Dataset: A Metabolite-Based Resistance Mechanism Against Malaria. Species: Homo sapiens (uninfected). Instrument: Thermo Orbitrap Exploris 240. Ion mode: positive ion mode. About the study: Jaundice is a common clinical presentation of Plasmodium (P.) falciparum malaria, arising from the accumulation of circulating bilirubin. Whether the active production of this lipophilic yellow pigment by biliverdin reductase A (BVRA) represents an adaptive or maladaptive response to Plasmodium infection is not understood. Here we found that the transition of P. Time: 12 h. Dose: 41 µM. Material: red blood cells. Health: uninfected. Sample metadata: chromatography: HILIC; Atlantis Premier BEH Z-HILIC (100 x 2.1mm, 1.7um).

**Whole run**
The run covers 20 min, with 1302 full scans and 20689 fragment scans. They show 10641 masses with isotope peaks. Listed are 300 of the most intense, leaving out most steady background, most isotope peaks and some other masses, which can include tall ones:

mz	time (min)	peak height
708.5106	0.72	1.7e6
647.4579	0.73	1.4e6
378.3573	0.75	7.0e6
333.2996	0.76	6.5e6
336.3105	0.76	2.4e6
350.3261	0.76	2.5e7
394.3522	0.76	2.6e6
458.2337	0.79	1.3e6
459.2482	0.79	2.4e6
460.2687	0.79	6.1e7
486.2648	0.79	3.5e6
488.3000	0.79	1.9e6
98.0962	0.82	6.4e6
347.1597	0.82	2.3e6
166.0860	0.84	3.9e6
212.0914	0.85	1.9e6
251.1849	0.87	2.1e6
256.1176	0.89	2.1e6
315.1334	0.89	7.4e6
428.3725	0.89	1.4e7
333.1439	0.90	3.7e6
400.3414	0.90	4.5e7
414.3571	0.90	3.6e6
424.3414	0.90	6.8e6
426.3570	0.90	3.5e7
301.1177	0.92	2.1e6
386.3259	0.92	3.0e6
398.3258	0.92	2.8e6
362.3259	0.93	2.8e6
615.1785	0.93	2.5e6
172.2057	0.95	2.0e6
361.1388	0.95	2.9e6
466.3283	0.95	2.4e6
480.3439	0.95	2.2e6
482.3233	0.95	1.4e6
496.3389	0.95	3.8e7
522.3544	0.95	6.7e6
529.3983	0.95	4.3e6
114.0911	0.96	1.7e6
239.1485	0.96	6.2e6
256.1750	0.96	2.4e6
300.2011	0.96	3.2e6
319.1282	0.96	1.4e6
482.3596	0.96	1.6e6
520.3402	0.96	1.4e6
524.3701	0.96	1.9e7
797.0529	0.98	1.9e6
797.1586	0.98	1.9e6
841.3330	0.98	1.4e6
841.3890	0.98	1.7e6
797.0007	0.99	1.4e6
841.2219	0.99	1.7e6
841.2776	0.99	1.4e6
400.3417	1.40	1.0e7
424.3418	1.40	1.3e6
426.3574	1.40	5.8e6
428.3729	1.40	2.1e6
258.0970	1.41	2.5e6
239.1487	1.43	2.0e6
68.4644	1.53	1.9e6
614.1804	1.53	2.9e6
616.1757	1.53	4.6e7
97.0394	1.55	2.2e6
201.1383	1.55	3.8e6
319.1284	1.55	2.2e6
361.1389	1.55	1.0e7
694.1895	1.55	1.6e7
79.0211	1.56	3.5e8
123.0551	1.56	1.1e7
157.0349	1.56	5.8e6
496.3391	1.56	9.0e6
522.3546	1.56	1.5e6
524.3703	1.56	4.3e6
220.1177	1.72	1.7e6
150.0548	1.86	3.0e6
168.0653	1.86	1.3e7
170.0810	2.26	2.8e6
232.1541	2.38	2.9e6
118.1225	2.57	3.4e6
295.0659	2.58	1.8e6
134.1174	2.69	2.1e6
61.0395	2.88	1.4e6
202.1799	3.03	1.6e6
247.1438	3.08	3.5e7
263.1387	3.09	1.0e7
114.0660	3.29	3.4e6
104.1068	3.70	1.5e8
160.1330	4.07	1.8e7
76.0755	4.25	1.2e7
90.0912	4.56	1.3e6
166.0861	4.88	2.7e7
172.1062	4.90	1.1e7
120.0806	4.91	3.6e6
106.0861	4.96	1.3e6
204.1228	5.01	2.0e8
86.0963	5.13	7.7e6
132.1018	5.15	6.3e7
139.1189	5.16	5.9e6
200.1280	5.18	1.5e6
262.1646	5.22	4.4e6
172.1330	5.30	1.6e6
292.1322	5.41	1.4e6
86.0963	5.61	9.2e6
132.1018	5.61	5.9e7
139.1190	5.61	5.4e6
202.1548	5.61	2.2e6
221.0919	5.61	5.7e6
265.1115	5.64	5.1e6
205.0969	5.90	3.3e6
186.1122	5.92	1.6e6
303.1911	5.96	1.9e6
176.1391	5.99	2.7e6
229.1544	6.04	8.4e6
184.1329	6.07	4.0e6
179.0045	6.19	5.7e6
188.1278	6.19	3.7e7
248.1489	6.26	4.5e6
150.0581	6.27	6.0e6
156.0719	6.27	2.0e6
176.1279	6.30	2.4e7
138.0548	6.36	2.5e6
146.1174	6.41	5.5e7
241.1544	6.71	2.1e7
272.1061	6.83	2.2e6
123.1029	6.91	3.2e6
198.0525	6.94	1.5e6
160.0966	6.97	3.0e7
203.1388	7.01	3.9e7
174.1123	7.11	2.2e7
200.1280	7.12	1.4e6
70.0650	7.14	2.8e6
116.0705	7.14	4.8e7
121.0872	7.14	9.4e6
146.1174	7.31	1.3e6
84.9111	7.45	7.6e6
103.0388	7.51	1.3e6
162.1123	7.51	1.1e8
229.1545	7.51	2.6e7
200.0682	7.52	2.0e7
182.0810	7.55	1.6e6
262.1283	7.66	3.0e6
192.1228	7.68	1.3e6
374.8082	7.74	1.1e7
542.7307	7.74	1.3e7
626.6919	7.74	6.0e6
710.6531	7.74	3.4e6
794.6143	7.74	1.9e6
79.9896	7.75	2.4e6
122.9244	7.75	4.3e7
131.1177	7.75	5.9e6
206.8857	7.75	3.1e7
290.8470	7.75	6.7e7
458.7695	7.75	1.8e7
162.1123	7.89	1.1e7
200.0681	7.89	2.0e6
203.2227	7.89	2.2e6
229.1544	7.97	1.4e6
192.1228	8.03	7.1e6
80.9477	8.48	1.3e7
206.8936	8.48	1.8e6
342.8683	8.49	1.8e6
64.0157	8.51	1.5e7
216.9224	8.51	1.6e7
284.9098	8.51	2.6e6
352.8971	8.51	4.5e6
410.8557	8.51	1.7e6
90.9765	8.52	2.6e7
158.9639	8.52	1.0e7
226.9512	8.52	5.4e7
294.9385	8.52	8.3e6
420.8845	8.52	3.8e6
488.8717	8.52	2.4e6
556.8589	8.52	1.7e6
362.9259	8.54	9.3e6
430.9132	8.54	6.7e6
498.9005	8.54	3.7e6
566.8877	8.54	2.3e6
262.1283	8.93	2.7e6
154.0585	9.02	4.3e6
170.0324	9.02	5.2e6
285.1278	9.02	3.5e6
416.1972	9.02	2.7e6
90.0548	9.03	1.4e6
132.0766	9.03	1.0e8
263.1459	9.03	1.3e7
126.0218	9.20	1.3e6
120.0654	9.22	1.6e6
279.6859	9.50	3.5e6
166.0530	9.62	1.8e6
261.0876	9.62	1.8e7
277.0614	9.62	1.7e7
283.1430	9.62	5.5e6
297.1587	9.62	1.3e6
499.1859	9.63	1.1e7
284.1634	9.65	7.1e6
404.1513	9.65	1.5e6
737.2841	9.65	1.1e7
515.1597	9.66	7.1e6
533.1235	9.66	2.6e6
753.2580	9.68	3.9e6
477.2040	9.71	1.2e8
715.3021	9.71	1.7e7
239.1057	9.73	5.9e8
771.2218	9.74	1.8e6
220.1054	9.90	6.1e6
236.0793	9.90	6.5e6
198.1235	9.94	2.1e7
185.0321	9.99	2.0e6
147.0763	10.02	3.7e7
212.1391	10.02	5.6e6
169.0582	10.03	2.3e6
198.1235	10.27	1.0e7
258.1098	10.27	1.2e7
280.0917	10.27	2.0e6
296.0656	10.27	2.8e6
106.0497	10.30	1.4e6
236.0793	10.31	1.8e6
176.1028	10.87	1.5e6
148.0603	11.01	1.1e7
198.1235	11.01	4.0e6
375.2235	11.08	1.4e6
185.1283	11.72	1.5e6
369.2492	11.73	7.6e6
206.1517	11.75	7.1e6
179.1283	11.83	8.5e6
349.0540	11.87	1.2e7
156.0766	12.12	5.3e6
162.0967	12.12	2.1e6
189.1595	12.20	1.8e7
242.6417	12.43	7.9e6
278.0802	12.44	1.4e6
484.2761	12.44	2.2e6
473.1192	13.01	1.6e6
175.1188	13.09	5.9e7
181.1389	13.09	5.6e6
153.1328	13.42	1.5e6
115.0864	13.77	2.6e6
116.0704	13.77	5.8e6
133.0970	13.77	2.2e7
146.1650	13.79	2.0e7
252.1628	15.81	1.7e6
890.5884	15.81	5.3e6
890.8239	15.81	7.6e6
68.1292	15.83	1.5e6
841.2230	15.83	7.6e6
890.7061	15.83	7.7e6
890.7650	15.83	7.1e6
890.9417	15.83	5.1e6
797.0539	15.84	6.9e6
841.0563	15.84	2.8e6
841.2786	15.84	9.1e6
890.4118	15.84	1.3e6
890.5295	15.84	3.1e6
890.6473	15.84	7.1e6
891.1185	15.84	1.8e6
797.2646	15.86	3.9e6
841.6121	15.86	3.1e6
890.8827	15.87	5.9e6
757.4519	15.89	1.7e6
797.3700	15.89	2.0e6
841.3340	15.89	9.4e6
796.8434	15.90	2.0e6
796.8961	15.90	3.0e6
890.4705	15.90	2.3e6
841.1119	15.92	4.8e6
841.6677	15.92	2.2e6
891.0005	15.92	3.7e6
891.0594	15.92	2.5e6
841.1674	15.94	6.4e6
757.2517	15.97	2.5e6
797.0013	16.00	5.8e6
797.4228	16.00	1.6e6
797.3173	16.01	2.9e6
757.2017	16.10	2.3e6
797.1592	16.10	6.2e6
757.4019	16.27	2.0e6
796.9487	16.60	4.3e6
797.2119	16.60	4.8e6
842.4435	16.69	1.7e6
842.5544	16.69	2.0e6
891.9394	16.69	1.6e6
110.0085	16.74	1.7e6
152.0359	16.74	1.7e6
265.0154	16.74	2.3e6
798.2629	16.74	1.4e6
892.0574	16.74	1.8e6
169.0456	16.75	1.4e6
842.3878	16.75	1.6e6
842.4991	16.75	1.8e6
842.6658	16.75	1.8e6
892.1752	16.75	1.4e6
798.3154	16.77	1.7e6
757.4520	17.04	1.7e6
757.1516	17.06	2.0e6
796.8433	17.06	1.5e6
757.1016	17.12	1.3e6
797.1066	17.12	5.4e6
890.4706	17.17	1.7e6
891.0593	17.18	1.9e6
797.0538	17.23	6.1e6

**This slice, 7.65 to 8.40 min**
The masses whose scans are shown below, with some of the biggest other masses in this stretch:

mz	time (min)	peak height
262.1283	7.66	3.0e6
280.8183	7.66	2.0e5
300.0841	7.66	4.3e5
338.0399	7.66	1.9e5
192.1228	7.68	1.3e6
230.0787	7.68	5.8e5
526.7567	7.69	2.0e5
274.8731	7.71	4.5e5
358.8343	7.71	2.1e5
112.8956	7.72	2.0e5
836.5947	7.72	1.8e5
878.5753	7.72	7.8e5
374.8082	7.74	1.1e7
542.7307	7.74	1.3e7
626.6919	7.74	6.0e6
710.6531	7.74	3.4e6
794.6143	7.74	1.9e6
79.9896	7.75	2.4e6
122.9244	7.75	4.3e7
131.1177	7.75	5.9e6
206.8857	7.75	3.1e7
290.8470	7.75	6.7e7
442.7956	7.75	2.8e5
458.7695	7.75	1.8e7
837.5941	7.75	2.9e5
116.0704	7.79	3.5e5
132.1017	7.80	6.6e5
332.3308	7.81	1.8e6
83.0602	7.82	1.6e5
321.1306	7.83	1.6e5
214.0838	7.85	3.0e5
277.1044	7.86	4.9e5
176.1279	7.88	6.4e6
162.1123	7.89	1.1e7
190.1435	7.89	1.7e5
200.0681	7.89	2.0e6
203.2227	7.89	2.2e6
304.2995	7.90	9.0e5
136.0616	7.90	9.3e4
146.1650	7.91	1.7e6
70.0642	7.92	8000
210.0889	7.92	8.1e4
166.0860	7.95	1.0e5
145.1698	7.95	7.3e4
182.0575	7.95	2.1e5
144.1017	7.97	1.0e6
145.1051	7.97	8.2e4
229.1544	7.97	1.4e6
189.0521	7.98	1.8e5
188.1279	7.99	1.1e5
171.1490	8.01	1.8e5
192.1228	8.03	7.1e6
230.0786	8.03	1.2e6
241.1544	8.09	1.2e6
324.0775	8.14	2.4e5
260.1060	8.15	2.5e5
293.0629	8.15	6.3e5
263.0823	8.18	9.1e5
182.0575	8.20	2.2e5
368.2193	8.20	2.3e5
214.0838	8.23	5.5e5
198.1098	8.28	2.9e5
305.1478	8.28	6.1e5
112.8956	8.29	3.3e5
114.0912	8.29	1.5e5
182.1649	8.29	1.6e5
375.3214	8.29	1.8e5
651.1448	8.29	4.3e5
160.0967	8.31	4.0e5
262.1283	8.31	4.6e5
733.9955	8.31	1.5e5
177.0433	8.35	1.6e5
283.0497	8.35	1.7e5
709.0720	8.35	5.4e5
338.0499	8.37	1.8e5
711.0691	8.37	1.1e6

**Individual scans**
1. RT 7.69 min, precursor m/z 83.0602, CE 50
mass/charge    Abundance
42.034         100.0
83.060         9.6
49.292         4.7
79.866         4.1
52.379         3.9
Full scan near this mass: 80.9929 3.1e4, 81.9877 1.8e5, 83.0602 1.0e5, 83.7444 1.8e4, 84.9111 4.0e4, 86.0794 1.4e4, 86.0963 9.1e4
Ion formula C4H7N2+; adduct and structure open. A better scan would help confirm this.
Fragment ions: 83.060 precursor | 42.034 C2H4N+

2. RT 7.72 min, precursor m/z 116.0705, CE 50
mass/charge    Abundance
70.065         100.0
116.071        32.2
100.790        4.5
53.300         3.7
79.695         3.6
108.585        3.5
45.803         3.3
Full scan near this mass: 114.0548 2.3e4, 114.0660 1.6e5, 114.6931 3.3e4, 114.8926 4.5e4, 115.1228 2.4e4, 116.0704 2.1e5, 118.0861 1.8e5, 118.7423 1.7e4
C5H10NO2+; most likely C5H9NO2 as [M+H]+. No structure assigned. A better scan would help confirm this.
Fragment ions: 116.071 precursor | 70.065 C4H8N+
Chance of each structure for C5H9NO2 [M+H]+: Proline, O=C(O)C1CCCN1, p=33% | not listed, p=67%

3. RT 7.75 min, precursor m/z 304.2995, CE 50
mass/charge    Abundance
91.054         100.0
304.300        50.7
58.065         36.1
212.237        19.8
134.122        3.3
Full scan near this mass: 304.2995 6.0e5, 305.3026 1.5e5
Benzododecinium, CCCCCCCCCCCC[N+](C)(C)Cc1ccccc1 or a close isomer (C21H38N, [M]+). Likely class: Benzene and substituted derivatives.
Fragment ions: 304.300 precursor | 212.237 C14H30N+ | 91.054 C7H7+ | 58.065 C3H8N+

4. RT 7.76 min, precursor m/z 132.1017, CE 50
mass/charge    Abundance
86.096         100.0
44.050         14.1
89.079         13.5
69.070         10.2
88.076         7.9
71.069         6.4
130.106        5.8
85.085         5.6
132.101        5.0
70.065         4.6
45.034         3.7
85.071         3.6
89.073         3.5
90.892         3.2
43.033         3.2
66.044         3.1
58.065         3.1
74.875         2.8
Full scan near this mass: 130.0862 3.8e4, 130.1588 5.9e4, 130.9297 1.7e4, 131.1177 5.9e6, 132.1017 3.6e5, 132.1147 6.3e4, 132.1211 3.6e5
Ion formula C6H14NO2+; adduct and structure open.
Fragment ions: 132.101 precursor | 88.076 C4H10NO+ | 86.096 C5H12N+ | 70.065 C4H8N+ | 69.070 C5H9+ | 44.050 C2H6N+
Chance of each structure for C6H13NO2 [M+H]+: Isoleucine, CCC(C)C(N)C(=O)O, p=14% | Leucine, CC(C)CC(N)C(=O)O, p=7% | not listed, p=79%

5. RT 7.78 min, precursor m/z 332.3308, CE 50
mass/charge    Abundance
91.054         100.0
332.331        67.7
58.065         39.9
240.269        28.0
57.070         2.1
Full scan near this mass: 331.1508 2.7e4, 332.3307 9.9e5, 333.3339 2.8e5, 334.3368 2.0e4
Benzyl-dimethyl-tetradecylammonium, CCCCCCCCCCCCCC[N+](C)(C)Cc1ccccc1 or a close isomer (C23H42N, [M]+). Likely class: Benzene and substituted derivatives.
Fragment ions: 332.331 precursor | 240.269 C16H34N+ | 91.054 C7H7+ | 58.065 C3H8N+

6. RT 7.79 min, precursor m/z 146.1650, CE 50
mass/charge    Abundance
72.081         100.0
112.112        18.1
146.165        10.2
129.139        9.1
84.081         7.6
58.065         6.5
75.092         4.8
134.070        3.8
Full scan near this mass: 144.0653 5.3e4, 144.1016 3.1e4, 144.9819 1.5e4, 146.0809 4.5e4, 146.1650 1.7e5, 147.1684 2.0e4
Level 2: spermidine | C7H19N3 | [M+H]+ | NCCCCNCCCN.
Fragment ions: 146.165 precursor | 129.139 C7H17N2+ | 75.092 C3H11N2+ | 72.081 C4H10N+ | 58.065 C3H8N+

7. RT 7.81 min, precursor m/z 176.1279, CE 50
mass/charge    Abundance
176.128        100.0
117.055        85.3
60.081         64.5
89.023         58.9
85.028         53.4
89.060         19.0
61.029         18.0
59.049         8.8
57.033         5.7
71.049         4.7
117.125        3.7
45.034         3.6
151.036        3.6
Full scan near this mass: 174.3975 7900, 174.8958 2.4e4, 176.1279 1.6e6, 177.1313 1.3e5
Ion formula C8H18NO3+; adduct and structure open.
Fragment ions: 176.128 precursor | 117.055 C5H9O3+ | 89.060 C4H9O2+ | 89.023 C3H5O3+ | 85.028 C4H5O2+ | 71.049 C4H7O+ | 61.029 C2H5O2+ | 60.081 C3H10N+ | 59.049 C3H7O+ | 57.033 C3H5O+ | 45.034 C2H5O+

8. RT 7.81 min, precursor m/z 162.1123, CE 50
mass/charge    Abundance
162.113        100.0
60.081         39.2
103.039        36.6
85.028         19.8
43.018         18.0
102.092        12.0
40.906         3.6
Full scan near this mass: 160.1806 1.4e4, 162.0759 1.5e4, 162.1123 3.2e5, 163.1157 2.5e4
Ion formula C7H16NO3+; adduct and structure open.
Fragment ions: 162.113 precursor | 103.039 C4H7O3+ | 102.092 C5H12NO+ | 85.028 C4H5O2+ | 60.081 C3H10N+ | 43.018 C2H3O+

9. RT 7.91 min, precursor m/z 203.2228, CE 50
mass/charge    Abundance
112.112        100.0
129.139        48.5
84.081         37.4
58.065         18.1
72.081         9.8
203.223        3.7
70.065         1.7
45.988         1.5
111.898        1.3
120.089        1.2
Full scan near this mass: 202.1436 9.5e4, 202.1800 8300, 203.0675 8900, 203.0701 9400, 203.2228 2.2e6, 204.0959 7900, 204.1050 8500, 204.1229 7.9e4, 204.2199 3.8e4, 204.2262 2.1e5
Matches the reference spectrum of Spermine. Formula C10H26N4, ion [M+H]+, structure NCCCNCCCCNCCCN.
Fragment ions: 203.223 precursor | 129.139 C7H17N2+ | 84.081 C5H10N+ | 72.081 C4H10N+ | 58.065 C3H8N+

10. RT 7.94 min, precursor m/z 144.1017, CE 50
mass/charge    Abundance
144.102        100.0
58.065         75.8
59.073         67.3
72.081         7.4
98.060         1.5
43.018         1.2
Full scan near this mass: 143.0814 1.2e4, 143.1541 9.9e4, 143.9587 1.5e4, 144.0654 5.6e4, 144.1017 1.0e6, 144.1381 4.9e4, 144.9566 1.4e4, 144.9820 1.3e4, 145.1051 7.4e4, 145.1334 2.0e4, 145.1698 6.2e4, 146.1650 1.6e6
Ion formula C7H14NO2+; adduct and structure open.
Fragment ions: 144.102 precursor | 72.081 C4H10N+ | 58.065 C3H8N+

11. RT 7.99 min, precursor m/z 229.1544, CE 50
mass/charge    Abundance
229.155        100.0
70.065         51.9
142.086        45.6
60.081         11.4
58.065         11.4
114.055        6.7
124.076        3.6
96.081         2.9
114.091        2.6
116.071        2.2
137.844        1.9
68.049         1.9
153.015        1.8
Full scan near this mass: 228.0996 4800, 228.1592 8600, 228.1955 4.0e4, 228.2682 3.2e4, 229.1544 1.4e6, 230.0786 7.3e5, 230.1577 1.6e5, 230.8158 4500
Tentatively Tmap, CC(C(=O)N1CCCC1C(=O)[O-])[N+](C)(C)C (C11H21N2O3, [M]+).
Fragment ions: 229.155 precursor | 142.086 C7H12NO2+ | 124.076 C7H10NO+ | 116.071 C5H10NO2+ | 114.091 C6H12NO+ | 114.055 C5H8NO2+ | 96.081 C6H10N+ | 70.065 C4H8N+ | 60.081 C3H10N+ | 58.065 C3H8N+
Chance of each structure for C11H20N2O3 [M]+: Tmap, CC(C(=O)N1CCCC1C(=O)[O-])[N+](C)(C)C, p=70% | not listed, p=30%

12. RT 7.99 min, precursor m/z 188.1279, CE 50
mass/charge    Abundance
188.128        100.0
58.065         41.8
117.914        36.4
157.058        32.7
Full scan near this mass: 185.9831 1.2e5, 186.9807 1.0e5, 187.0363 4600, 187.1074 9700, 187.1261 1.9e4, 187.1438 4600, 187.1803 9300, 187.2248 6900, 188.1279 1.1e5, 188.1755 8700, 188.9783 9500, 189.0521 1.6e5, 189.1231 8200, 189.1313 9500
Ion formula C9H18NO3+; adduct and structure open.

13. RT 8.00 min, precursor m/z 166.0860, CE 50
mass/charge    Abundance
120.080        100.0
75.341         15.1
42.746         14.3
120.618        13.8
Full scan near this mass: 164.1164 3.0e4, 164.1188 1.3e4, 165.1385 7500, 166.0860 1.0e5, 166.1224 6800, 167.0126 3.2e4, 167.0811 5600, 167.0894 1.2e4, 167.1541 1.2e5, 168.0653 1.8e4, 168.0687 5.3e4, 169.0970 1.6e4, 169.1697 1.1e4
C9H12NO2+; most likely C9H11NO2 as [M+H]+. No structure assigned. A better scan would help confirm this.
Fragment ions: 120.080 C8H10N+
Chance of each structure for C9H11NO2 [M+H]+: Phenylalanine, NC(Cc1ccccc1)C(=O)O, p=13% | not listed, p=87%

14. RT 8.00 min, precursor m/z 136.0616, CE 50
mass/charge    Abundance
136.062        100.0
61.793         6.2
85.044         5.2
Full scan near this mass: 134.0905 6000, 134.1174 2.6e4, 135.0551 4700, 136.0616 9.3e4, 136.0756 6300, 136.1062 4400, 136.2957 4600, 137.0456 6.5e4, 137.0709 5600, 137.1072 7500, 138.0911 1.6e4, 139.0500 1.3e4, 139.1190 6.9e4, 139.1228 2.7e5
Ion formula C5H6N5+; adduct and structure open. A better scan would help confirm this.

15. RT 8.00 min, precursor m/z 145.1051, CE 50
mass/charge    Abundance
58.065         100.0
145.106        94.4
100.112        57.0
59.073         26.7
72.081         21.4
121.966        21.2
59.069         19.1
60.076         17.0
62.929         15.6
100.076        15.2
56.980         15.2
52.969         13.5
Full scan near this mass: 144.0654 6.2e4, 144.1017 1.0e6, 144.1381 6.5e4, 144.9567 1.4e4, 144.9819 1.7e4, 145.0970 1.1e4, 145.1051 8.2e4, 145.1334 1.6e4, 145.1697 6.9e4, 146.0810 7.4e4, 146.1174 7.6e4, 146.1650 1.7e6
Ion formula C7H14NO2+; adduct and structure open. The selected precursor is its M+1 isotope peak. The spectrum may be mixed.

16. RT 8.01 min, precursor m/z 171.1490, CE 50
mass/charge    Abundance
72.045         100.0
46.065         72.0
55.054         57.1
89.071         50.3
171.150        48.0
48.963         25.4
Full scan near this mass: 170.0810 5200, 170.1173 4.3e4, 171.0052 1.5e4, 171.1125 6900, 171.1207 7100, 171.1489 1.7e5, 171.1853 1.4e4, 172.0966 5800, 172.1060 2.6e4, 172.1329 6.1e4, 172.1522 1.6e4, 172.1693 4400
C9H19N2O+; most likely C9H18N2O as [M+H]+. No structure assigned. Likely class: Organic carbonic acids and derivatives.
Fragment ions: 171.150 precursor | 89.071 C3H9N2O+ | 72.045 C3H6NO+ | 55.054 C4H7+ | 46.065 C2H8N+
Chance of each structure for C9H18N2O [M+H]+: 3-Cyclohexyl-1,1-dimethylurea, CN(C)C(=O)NC1CCCCC1, p=31% | not listed, p=69%

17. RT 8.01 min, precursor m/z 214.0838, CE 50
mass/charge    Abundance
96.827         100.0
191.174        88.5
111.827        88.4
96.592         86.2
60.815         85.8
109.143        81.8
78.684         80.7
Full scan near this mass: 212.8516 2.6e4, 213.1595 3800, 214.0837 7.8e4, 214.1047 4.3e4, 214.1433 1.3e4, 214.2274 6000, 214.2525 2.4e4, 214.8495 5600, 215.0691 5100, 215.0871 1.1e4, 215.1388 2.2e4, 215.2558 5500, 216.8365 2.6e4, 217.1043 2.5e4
Ion formula C8H17KNO3+; adduct and structure open. Another ion of the same compound would help confirm this. Some main peaks are unassigned, so the spectrum may be mixed. The spectrum may be mixed.

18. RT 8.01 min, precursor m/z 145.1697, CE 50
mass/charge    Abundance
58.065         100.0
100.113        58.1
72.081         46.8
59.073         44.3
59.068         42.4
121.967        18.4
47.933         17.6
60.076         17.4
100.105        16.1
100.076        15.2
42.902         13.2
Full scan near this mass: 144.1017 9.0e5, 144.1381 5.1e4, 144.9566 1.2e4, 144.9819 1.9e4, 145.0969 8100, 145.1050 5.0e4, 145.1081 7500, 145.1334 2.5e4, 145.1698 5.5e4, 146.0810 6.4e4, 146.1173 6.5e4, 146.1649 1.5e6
Ion formula C8H21N2+; adduct and structure open. Likely class: Organonitrogen compounds.
Fragment ions: 100.113 C6H14N+ | 72.081 C4H10N+ | 58.065 C3H8N+

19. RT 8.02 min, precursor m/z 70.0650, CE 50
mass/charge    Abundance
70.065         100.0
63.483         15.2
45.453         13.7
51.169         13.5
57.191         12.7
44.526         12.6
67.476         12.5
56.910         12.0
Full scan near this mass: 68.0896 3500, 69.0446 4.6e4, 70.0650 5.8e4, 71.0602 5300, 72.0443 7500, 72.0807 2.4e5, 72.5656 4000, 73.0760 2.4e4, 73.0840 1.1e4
Ion formula C4H8N+; adduct and structure open. Possibly formed in the source.

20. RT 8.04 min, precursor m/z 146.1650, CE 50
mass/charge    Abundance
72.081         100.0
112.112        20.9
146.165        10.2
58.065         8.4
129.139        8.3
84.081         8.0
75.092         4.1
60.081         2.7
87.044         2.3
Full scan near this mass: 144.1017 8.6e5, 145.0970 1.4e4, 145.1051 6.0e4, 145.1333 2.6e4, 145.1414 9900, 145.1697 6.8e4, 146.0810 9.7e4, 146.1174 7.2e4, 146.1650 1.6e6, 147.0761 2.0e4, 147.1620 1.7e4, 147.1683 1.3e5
[M+H]+, C7H19N3, NCCCCNCCCN, spermidine [level 2]. Compound class: Organic nitrogen compounds / Organonitrogen compounds.
Fragment ions: 146.165 precursor | 129.139 C7H17N2+ | 75.092 C3H11N2+ | 72.081 C4H10N+ | 58.065 C3H8N+

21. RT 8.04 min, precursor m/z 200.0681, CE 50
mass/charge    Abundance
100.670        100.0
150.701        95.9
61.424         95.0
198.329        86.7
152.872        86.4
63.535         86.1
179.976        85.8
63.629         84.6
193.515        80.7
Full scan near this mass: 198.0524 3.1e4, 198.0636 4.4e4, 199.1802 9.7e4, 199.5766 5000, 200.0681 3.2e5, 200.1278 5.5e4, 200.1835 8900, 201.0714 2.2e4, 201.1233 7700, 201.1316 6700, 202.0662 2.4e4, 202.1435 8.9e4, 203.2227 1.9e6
Ion formula C7H15KNO3+; adduct and structure open. Another ion of the same compound would help confirm this. Some main peaks are unassigned, so the spectrum may be mixed.

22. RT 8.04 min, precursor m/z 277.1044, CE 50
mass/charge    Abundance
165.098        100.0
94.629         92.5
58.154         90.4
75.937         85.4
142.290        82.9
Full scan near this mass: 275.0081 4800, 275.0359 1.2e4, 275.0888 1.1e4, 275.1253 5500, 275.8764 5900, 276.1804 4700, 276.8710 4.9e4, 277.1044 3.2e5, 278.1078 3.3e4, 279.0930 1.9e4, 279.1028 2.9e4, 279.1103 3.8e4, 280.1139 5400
Tentative composition C10H22KO6+. Another ion of the same compound would help confirm this. Some main peaks are unassigned, so the spectrum may be mixed.

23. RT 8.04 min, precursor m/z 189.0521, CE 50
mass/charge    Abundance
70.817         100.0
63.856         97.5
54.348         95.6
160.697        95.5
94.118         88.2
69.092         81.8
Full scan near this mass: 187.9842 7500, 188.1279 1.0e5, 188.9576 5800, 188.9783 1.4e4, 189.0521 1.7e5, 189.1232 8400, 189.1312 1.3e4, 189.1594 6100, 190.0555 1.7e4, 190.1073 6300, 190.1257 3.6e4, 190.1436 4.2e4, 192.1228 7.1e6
Ion formula C6H14KO4+; adduct and structure open. Another ion of the same compound would help confirm this. Some main peaks are unassigned, so the spectrum may be mixed.

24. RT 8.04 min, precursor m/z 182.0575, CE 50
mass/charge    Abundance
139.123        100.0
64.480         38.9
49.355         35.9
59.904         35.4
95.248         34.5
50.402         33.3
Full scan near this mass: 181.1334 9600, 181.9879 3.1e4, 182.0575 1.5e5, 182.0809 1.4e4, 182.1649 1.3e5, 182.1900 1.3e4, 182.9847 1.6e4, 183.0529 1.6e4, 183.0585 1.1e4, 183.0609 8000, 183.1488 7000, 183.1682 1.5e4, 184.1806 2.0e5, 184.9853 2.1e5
Ion formula C7H13KNO2+; adduct and structure open. Another ion of the same compound would help confirm this. Some main peaks are unassigned, so the spectrum may be mixed. The spectrum may be mixed.

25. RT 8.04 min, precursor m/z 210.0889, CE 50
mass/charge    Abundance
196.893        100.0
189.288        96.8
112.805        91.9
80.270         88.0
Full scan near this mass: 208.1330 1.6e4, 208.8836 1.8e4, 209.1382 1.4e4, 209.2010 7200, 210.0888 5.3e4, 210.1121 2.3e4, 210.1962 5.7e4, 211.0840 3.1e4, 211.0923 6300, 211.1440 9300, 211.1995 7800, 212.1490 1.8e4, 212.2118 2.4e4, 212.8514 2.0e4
Tentative composition C9H17KNO2+. Another ion of the same compound would help confirm this. Some main peaks are unassigned, so the spectrum may be mixed. The spectrum may be mixed.

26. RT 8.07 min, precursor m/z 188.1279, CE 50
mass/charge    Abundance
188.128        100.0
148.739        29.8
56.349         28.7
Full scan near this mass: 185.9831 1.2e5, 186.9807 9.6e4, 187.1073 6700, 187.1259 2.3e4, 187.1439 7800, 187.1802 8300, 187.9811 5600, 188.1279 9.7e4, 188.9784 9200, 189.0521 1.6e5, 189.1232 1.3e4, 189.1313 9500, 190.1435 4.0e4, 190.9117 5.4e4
Ion formula C9H18NO3+; adduct and structure open. A better scan would help confirm this.

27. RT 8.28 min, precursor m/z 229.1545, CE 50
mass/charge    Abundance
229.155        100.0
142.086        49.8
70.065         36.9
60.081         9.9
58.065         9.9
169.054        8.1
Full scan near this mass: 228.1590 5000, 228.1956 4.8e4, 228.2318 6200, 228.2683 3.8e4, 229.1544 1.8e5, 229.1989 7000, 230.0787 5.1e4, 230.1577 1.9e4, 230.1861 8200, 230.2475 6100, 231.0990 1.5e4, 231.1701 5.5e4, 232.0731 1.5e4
C11H21N2O3+; most likely C11H20N2O3 as [M+H]+. No structure assigned. Likely class: Carboxylic acids and derivatives.
Fragment ions: 229.155 precursor | 142.086 C7H12NO2+ | 70.065 C4H8N+ | 60.081 C3H10N+ | 58.065 C3H8N+

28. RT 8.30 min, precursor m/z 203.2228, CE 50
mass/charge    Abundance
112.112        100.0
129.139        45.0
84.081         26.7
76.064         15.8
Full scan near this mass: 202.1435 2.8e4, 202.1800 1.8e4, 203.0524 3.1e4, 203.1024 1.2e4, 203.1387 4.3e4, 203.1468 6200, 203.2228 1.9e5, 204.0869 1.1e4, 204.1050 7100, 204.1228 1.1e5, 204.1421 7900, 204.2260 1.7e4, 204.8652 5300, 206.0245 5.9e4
Ion formula C10H27N4+; adduct and structure open. Some main peaks are unassigned, so the spectrum may be mixed.

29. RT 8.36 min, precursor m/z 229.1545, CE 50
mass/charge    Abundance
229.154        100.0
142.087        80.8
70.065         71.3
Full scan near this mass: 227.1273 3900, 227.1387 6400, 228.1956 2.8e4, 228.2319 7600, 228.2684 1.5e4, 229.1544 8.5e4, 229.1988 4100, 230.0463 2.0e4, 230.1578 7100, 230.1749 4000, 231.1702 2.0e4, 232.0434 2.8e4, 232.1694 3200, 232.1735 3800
Tentative composition C11H21N2O3+. Likely class: Carboxylic acids and derivatives.
Fragment ions: 229.154 precursor | 142.087 C7H12NO2+ | 70.065 C4H8N+

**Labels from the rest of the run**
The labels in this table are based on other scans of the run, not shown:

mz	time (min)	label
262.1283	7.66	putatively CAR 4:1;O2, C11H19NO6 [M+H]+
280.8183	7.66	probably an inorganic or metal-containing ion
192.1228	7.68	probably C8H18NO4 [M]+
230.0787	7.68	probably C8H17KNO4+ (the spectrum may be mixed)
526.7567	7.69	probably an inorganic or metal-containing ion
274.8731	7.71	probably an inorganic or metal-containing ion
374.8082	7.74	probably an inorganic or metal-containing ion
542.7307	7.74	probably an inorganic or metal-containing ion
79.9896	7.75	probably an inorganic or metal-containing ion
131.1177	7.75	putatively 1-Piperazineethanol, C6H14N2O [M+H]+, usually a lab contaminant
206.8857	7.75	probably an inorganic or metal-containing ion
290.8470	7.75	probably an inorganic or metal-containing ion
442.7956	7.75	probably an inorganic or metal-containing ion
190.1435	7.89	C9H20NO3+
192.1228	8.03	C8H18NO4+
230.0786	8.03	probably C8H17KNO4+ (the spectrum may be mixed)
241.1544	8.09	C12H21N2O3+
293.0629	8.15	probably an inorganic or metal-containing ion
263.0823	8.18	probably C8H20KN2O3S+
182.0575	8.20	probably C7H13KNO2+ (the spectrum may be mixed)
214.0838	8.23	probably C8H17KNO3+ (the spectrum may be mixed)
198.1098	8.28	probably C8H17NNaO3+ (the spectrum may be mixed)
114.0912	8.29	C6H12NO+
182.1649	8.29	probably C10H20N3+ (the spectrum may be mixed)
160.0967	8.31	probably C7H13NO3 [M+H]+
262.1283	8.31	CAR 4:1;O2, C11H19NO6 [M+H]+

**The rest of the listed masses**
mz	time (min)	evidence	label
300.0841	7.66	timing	probably [M+K]+ of the molecule that gives 262.1283 (putatively CAR 4:1;O2)
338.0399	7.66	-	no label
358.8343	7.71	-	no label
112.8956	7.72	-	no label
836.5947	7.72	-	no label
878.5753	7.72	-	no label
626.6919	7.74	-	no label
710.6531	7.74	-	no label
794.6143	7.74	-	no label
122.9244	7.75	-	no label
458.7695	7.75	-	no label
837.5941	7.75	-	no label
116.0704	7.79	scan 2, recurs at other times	probably C5H9NO2 [M+H]+ (perhaps background, or a peak's tail)
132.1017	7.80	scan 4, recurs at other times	C6H14NO2+ (perhaps background, or a peak's tail)
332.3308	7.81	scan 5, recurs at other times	Benzyl-dimethyl-tetradecylammonium or an isomer, C23H42N [M]+, usually a lab contaminant (perhaps background, or a peak's tail)
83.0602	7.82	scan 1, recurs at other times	probably C4H7N2+ (perhaps background, or a peak's tail)
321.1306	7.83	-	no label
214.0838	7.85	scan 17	probably C8H17KNO3+ (the spectrum may be mixed)
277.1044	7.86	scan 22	tentatively C10H22KO6+ (the spectrum may be mixed)
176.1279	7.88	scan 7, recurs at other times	C8H18NO3+ (perhaps background, or a peak's tail)
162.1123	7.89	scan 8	C7H16NO3+
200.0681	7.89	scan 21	probably C7H15KNO3+ (the spectrum may be mixed)
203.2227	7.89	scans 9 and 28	putatively Spermine, C10H26N4 [M+H]+
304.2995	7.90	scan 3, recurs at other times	Benzododecinium or an isomer, C21H38N [M]+, usually a lab contaminant (perhaps background, or a peak's tail)
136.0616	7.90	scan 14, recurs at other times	probably C5H6N5+ (perhaps background, or a peak's tail)
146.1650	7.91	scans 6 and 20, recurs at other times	putatively spermidine, C7H19N3 [M+H]+ (perhaps background, or a peak's tail)
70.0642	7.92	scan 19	probably C4H8N+
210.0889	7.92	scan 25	tentatively C9H17KNO2+ (the spectrum may be mixed)
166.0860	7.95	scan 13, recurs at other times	probably C9H11NO2 [M+H]+ (perhaps background, or a peak's tail)
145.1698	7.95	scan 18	C8H21N2+
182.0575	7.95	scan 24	probably C7H13KNO2+ (the spectrum may be mixed)
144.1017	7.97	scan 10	C7H14NO2+
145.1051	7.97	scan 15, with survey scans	probably an isotope peak of 144.1017
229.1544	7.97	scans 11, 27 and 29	tentatively Tmap, C11H21N2O3 [M]+
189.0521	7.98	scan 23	probably C6H14KO4+ (the spectrum may be mixed)
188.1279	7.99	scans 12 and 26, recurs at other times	probably C9H18NO3+ (perhaps background, or a peak's tail)
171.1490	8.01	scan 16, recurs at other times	probably C9H18N2O [M+H]+ (perhaps background, or a peak's tail)
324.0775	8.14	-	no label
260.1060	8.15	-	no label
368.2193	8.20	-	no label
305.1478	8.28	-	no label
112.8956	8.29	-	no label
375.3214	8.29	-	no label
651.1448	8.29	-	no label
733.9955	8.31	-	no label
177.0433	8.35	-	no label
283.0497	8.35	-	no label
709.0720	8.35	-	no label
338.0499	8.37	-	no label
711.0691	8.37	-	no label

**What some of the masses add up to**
- At 7.66 min, 2 masses probably come from one molecule, putatively CAR 4:1;O2 (C11H19NO6): 262.1283 [M+H]+ and 300.0841 [M+K]+.